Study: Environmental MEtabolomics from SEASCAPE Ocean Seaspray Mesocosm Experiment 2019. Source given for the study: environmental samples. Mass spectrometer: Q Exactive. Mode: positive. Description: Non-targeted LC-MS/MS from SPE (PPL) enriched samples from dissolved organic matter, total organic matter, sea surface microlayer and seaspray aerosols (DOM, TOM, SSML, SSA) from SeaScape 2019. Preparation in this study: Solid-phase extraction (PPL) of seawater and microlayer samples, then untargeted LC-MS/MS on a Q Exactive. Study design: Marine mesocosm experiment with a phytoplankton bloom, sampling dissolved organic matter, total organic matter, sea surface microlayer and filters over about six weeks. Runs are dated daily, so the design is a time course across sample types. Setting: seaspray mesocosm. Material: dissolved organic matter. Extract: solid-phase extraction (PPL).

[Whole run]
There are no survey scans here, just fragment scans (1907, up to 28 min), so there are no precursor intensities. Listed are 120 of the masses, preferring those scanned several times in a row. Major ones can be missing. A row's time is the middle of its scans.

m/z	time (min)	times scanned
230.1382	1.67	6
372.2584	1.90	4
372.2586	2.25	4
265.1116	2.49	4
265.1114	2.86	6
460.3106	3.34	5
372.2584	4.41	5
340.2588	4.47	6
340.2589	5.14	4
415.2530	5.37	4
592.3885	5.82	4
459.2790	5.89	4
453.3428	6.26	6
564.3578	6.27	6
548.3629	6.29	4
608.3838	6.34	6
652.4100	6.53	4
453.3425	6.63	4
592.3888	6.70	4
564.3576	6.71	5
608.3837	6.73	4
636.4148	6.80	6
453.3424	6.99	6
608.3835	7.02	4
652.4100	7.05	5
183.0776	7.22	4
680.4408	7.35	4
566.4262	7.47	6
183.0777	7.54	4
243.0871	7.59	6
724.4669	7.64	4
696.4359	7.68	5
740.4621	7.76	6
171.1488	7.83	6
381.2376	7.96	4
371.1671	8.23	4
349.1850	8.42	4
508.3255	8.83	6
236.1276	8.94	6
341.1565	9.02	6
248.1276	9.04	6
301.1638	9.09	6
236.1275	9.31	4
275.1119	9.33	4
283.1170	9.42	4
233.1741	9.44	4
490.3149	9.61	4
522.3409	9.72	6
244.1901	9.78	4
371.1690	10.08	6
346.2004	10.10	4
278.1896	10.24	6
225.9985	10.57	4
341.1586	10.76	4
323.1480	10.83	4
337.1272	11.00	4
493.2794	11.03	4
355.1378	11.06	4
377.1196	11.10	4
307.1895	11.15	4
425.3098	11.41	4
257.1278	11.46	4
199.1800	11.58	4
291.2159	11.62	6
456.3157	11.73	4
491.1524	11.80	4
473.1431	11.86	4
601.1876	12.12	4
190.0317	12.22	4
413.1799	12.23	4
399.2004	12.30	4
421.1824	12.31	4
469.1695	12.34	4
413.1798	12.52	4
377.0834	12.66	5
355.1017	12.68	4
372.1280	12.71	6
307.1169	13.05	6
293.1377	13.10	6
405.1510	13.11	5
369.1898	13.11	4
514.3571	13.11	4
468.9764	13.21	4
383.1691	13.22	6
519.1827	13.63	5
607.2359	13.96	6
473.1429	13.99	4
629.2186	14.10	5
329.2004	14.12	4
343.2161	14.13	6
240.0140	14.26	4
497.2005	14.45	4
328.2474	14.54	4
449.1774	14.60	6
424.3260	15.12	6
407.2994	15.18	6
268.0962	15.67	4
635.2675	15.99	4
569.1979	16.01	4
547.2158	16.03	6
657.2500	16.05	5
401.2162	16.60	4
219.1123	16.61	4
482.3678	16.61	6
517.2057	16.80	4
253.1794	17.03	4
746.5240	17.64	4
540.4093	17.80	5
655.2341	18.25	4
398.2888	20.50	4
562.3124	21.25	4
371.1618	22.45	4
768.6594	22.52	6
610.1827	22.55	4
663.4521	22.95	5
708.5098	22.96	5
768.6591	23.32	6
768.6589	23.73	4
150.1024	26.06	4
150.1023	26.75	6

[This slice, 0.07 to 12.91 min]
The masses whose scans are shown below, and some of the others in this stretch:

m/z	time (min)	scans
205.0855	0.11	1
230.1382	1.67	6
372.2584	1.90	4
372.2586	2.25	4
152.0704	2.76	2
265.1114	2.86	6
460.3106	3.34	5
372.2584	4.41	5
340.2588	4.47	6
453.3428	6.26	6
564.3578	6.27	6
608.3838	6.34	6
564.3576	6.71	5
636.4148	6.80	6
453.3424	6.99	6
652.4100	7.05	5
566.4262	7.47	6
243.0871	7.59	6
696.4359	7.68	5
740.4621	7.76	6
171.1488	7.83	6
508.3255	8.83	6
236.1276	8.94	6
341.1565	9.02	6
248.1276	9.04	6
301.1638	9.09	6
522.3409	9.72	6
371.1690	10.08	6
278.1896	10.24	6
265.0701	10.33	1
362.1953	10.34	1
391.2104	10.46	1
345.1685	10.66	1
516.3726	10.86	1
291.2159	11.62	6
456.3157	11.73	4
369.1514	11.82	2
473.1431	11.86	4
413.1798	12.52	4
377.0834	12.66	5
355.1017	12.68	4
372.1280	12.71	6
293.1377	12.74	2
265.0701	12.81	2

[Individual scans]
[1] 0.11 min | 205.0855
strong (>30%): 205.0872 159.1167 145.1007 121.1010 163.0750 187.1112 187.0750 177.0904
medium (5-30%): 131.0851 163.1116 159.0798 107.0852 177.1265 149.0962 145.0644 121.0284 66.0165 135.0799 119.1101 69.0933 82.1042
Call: The ion is C12H13O3+.
Peaks: 107.0852 C8H11+ (C4H2O3 lost); 121.0284 C7H5O2+ (C5H8O lost); 121.1010 C9H13+ (C3O3 lost); 131.0851 C10H11+ (C2H2O3 lost); 135.0799 C9H11O+ (C3H2O2 lost); 145.0644 C10H9O+ (C2H4O2 lost); 149.0962 C10H13O+ (C2O2 lost); 159.0798 C11H11O+ (CH2O2 lost); 163.0750 C10H11O2+ (C2H2O lost); 177.0904 C11H13O2+ (CO lost); 187.0750 C12H11O2+ (H2O lost); 205.0872 C12H13O3+ precursor

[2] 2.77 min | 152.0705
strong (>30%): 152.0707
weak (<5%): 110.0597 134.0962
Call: C8H10NO2+; most likely C8H9NO2 as [M+H]+. No structure assigned.
Peaks: 110.0597 C6H8NO+ (C2H2O lost); 152.0707 C8H10NO2+ precursor

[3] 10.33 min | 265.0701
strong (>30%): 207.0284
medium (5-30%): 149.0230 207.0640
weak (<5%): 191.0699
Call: Tentative composition C13H13O6+.
Chance of each structure for C13H12O6 [M+H]+: C=CCOC(=O)c1ccccc1C(=O)OCC(=O)O (in silico) 0.12; C=CCOC(=O)c1ccc(C(=O)OC2OCO2)cc1 0.04; C=CCOC(=O)c1ccccc1C(=O)OC1OCO1 0.03; other 0.81
Peaks: 149.0230 C8H5O3+ (C5H8O3 lost); 191.0699 C11H11O3+ (C2H2O3 lost); 207.0284 C10H7O5+ (C3H6O lost); 207.0640 C11H11O4+ (C2H2O2 lost)

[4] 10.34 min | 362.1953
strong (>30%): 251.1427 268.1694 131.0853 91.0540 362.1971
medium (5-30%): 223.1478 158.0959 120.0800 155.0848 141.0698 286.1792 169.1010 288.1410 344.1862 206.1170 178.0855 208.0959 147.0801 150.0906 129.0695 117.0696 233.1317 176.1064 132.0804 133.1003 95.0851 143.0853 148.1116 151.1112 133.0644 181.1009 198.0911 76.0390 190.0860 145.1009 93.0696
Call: The ion is C20H28NO5+.
Peaks: 76.0390 C2H6NO2+; 91.0540 C7H7+; 93.0696 C7H9+; 95.0851 C7H11+; 117.0696 C9H9+; 120.0800 C8H10N+; 129.0695 C10H9+; 131.0853 C10H11+; 132.0804 C9H10N+; 133.0644 C9H9O+; 133.1003 C10H13+; 141.0698 C11H9+; 143.0853 C11H11+; 145.1009 C11H13+; 147.0801 C10H11O+; 148.1116 C10H14N+; 150.0906 C9H12NO+; 151.1112 C10H15O+; 155.0848 C12H11+; 158.0959 C11H12N+; 169.1010 C13H13+ (C7H15NO5 lost); 176.1064 C11H14NO+ (C9H14O4 lost); 178.0855 C10H12NO2+ (C10H16O3 lost); 181.1009 C14H13+ (C6H15NO5 lost); 190.0860 C11H12NO2+ (C9H16O3 lost); 198.0911 C13H12NO+ (C7H16O4 lost); 206.1170 C12H16NO2+ (C8H12O3 lost); 208.0959 C11H14NO3+ (C9H14O2 lost); 223.1478 C17H19+ (C3H9NO5 lost); 233.1317 C18H17+; 251.1427 C18H19O+; 268.1694 C18H22NO+ (C2H6O4 lost); 286.1792 C18H24NO2+ (C2H4O3 lost); 362.1971 C20H28NO5+ precursor

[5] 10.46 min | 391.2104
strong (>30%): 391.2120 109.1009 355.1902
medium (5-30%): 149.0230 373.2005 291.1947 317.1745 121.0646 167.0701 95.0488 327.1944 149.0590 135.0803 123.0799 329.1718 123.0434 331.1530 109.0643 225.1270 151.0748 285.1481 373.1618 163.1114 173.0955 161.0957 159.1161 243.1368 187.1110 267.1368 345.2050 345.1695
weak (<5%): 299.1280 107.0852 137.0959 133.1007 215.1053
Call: The ion is C22H31O6+.
Peaks: 95.0488 C6H7O+; 107.0852 C8H11+; 109.0643 C7H9O+; 109.1009 C8H13+; 121.0646 C8H9O+; 123.0434 C7H7O2+; 123.0799 C8H11O+; 133.1007 C10H13+; 135.0803 C9H11O+; 137.0959 C9H13O+; 149.0230 C8H5O3+; 149.0590 C9H9O2+; 151.0748 C9H11O2+; 159.1161 C12H15+; 161.0957 C11H13O+; 163.1114 C11H15O+; 167.0701 C9H11O3+; 173.0955 C12H13O+; 187.1110 C13H15O+; 215.1053 C14H15O2+ (C8H16O4 lost); 225.1270 C16H17O+ (C6H14O5 lost); 243.1368 C16H19O2+ (C6H12O4 lost); 285.1481 C18H21O3+ (C4H10O3 lost); 291.1947 C18H27O3+ (C4H4O3 lost); 317.1745 C19H25O4+ (C3H6O2 lost); 327.1944 C21H27O3+ (CH2O2 + H2O lost); 331.1530 C19H23O5+ (C3H8O lost); 345.1695 C20H25O5+ (C2H6O lost); 345.2050 C21H29O4+ (CH2O2 lost); 355.1902 C22H27O4+ (2 H2O lost); 373.2005 C22H29O5+ (H2O lost); 391.2120 C22H31O6+ precursor

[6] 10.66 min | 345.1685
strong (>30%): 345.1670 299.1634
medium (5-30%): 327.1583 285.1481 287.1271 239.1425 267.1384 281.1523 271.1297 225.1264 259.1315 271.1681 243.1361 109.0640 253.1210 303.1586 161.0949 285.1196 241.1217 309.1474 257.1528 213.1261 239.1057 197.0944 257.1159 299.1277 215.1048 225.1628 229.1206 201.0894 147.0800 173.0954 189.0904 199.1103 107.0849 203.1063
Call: The ion is C20H25O5+.
Peaks: 107.0849 C8H11+; 109.0640 C7H9O+; 147.0800 C10H11O+ (C10H14O4 lost); 161.0949 C11H13O+ (C9H12O4 lost); 173.0954 C12H13O+ (C8H12O4 lost); 189.0904 C12H13O2+ (C8H12O3 lost); 199.1103 C14H15O+ (C6H10O4 lost); 201.0894 C13H13O2+ (C7H12O3 lost); 203.1063 C13H15O2+ (C7H10O3 lost); 213.1261 C15H17O+ (C5H8O4 lost); 225.1264 C16H17O+ (C4H8O4 lost); 225.1628 C17H21+ (C3H4O5 lost); 239.1057 C16H15O2+ (C4H10O3 lost); 239.1425 C17H19O+ (C3H6O4 lost); 241.1217 C16H17O2+ (C4H8O3 lost); 253.1210 C17H17O2+ (C3H8O3 lost); 257.1159 C16H17O3+ (C4H8O2 lost); 257.1528 C17H21O2+ (C3H4O3 lost); 259.1315 C16H19O3+ (C4H6O2 lost); 271.1681 C18H23O2+ (C2H2O3 lost); 281.1523 C19H21O2+ (CH2O2 + H2O lost); 285.1481 C18H21O3+ (C2H4O2 lost); 287.1271 C17H19O4+ (C3H6O lost); 299.1277 C18H19O4+ (C2H6O lost); 299.1634 C19H23O3+ (CH2O2 lost); 303.1586 C18H23O4+ (C2H2O lost); 309.1474 C20H21O3+ (2 H2O lost); 327.1583 C20H23O4+ (H2O lost); 345.1670 C20H25O5+ precursor

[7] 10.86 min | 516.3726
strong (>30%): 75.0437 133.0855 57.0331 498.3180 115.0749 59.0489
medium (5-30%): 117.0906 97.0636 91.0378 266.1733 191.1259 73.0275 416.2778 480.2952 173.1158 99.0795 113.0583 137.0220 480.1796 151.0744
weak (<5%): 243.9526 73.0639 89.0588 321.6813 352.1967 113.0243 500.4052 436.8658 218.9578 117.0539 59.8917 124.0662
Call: C24H54NO10+; most likely C24H50O10 as [M+NH4]+. No structure assigned.
Peaks: 57.0331 C3H5O+; 59.0489 C3H7O+; 73.0275 C3H5O2+; 73.0639 C4H9O+; 75.0437 C3H7O2+; 89.0588 C4H9O2+; 91.0378 C3H7O3+; 97.0636 C6H9O+; 99.0795 C6H11O+; 115.0749 C6H11O2+; 117.0539 C5H9O3+; 117.0906 C6H13O2+; 133.0855 C6H13O3+; 137.0220 C7H5O3+; 151.0744 C9H11O2+; 173.1158 C9H17O3+; 266.1733 C15H24NO3+

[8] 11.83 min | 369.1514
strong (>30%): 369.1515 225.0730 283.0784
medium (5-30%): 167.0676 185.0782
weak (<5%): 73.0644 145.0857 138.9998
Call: C16H26NaO8+; most likely C16H26O8 as [M+Na]+. No structure assigned.
Peaks: 73.0644 C4H9O+; 138.9998 C4H4NaO4+; 145.0857 C7H13O3+; 167.0676 C7H12NaO3+; 185.0782 C7H14NaO4+ (C9H12O4 lost); 225.0730 C9H14NaO5+ (C7H12O3 lost); 283.0784 C11H16NaO7+ (C5H10O lost); 369.1515 C16H26NaO8+ precursor

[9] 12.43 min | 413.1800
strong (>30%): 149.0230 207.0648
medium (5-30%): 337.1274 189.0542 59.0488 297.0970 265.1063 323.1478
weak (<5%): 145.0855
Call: C20H29O9+; most likely C20H28O9 as [M+H]+. No structure assigned. Class: Benzene and substituted derivatives.
Peaks: 59.0488 C3H7O+; 145.0855 C7H13O3+; 149.0230 C8H5O3+; 189.0542 C11H9O3+; 207.0648 C11H11O4+; 265.1063 C14H17O5+ (C6H12O4 lost); 323.1478 C17H23O6+ (C3H6O3 lost); 337.1274 C17H21O7+ (C3H8O2 lost)

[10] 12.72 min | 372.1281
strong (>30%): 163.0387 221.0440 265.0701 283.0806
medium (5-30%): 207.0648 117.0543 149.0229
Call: C16H22NO9+; most likely C16H18O9 as [M+NH4]+. No structure assigned.
Peaks: 117.0543 C5H9O3+; 149.0229 C8H5O3+; 163.0387 C9H7O3+; 207.0648 C11H11O4+ (C5H11NO5 lost); 221.0440 C11H9O5+ (C5H13NO4 lost); 265.0701 C13H13O6+ (C3H9NO3 lost); 283.0806 C13H15O7+ (C3H7NO2 lost)

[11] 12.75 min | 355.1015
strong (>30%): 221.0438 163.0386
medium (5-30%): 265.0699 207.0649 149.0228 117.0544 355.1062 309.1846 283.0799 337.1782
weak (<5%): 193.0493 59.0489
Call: Comes out with scan 10, and the two masses fit one molecule, C16H18O9, as [M+NH4]+ there and [M+H]+ here. The ion is then C16H19O9+.
Peaks: 59.0489 C3H7O+; 117.0544 C5H9O3+; 149.0228 C8H5O3+; 163.0386 C9H7O3+ (C7H12O6 lost); 193.0493 C10H9O4+ (C6H10O5 lost); 207.0649 C11H11O4+ (C5H8O5 lost); 221.0438 C11H9O5+ (C5H10O4 lost); 265.0699 C13H13O6+ (C3H6O3 lost); 283.0799 C13H15O7+ (C3H4O2 lost)

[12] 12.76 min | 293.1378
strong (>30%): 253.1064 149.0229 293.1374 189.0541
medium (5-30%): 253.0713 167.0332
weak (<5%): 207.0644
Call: Tentative composition C16H21O5+.
Peaks: 149.0229 C8H5O3+ (C8H16O2 lost); 167.0332 C8H7O4+ (C8H14O lost); 189.0541 C11H9O3+ (C5H12O2 lost); 207.0644 C11H11O4+ (C5H10O lost); 253.1064 C13H17O5+ (C3H4 lost); 293.1374 C16H21O5+ precursor

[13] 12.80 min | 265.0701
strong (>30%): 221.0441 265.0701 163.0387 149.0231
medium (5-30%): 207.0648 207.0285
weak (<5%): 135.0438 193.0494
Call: The ion is C13H13O6+.
Peaks: 135.0438 C8H7O2+ (C5H6O4 lost); 149.0231 C8H5O3+ (C5H8O3 lost); 163.0387 C9H7O3+ (C4H6O3 lost); 193.0494 C10H9O4+ (C3H4O2 lost); 207.0285 C10H7O5+ (C3H6O lost); 207.0648 C11H11O4+ (C2H2O2 lost); 221.0441 C11H9O5+ (C2H4O lost); 265.0701 C13H13O6+ precursor

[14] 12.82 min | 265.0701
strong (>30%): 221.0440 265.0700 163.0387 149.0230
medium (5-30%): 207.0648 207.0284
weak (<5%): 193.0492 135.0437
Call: The ion is C13H13O6+.
Peaks: 135.0437 C8H7O2+ (C5H6O4 lost); 149.0230 C8H5O3+ (C5H8O3 lost); 163.0387 C9H7O3+ (C4H6O3 lost); 193.0492 C10H9O4+ (C3H4O2 lost); 207.0284 C10H7O5+ (C3H6O lost); 207.0648 C11H11O4+ (C2H2O2 lost); 221.0440 C11H9O5+ (C2H4O lost); 265.0700 C13H13O6+ precursor

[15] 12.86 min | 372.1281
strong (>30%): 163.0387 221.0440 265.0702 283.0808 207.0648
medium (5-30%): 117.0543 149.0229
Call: C16H22NO9+; most likely C16H18O9 as [M+NH4]+. No structure assigned.
Peaks: 117.0543 C5H9O3+; 149.0229 C8H5O3+; 163.0387 C9H7O3+; 207.0648 C11H11O4+ (C5H11NO5 lost); 221.0440 C11H9O5+ (C5H13NO4 lost); 265.0702 C13H13O6+ (C3H9NO3 lost); 283.0808 C13H15O7+ (C3H7NO2 lost)

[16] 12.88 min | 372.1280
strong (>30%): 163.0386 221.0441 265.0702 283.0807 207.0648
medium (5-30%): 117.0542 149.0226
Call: C16H22NO9+; most likely C16H18O9 as [M+NH4]+. No structure assigned.
Peaks: 117.0542 C5H9O3+; 149.0226 C8H5O3+; 163.0386 C9H7O3+; 207.0648 C11H11O4+ (C5H11NO5 lost); 221.0441 C11H9O5+ (C5H13NO4 lost); 265.0702 C13H13O6+ (C3H9NO3 lost); 283.0807 C13H15O7+ (C3H7NO2 lost)

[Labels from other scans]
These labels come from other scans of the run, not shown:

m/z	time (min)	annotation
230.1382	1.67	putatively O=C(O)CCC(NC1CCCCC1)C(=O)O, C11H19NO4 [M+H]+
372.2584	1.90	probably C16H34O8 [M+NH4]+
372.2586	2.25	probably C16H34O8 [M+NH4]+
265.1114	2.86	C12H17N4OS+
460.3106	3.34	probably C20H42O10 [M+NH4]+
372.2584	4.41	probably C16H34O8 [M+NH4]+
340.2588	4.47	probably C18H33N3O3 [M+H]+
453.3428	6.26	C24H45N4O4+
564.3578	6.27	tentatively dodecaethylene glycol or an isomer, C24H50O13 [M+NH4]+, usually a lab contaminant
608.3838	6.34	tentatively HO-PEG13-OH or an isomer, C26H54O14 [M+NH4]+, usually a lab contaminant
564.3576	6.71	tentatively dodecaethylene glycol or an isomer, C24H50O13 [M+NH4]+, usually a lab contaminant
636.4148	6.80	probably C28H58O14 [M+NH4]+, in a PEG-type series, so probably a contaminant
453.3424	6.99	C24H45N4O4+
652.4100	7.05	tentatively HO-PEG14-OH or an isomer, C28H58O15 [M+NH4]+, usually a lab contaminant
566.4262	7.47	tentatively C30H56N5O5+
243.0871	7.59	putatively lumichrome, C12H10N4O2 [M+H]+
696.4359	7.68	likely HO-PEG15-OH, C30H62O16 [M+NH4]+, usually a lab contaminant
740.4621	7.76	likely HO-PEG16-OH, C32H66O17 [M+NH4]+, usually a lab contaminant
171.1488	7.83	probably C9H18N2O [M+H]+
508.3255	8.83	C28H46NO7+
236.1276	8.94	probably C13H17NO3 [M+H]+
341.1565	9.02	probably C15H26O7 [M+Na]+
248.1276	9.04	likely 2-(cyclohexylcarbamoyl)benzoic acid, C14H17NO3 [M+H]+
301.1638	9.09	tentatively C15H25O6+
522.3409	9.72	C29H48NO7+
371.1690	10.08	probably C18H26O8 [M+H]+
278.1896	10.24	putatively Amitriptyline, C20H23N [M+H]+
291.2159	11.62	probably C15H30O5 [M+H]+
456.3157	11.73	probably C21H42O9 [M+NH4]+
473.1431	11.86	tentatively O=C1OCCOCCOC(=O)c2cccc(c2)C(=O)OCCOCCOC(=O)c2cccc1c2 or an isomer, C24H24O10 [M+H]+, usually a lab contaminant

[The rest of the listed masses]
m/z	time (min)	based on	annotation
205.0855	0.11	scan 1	C12H13O3+
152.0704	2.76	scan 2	probably C8H9NO2 [M+H]+
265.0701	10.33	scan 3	tentatively C13H13O6+
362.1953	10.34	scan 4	C20H28NO5+
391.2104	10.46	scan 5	C22H31O6+
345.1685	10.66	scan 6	C20H25O5+
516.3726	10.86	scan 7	probably C24H50O10 [M+NH4]+
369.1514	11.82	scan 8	probably C16H26O8 [M+Na]+
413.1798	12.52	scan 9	probably C20H28O9 [M+H]+
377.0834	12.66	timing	probably [M+Na]+ of the molecule that gives 355.1017 (C16H18O9)
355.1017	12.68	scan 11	probably C16H18O9 [M+H]+
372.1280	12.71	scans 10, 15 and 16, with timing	probably [M+NH4]+ of the molecule that gives 355.1017 (C16H18O9)
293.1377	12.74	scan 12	tentatively C16H21O5+
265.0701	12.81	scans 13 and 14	C13H13O6+

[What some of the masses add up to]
- At 12.68 min, 3 masses probably come from one molecule, C16H18O9: 355.1017 [M+H]+, 377.0834 [M+Na]+ and 372.1280 [M+NH4]+.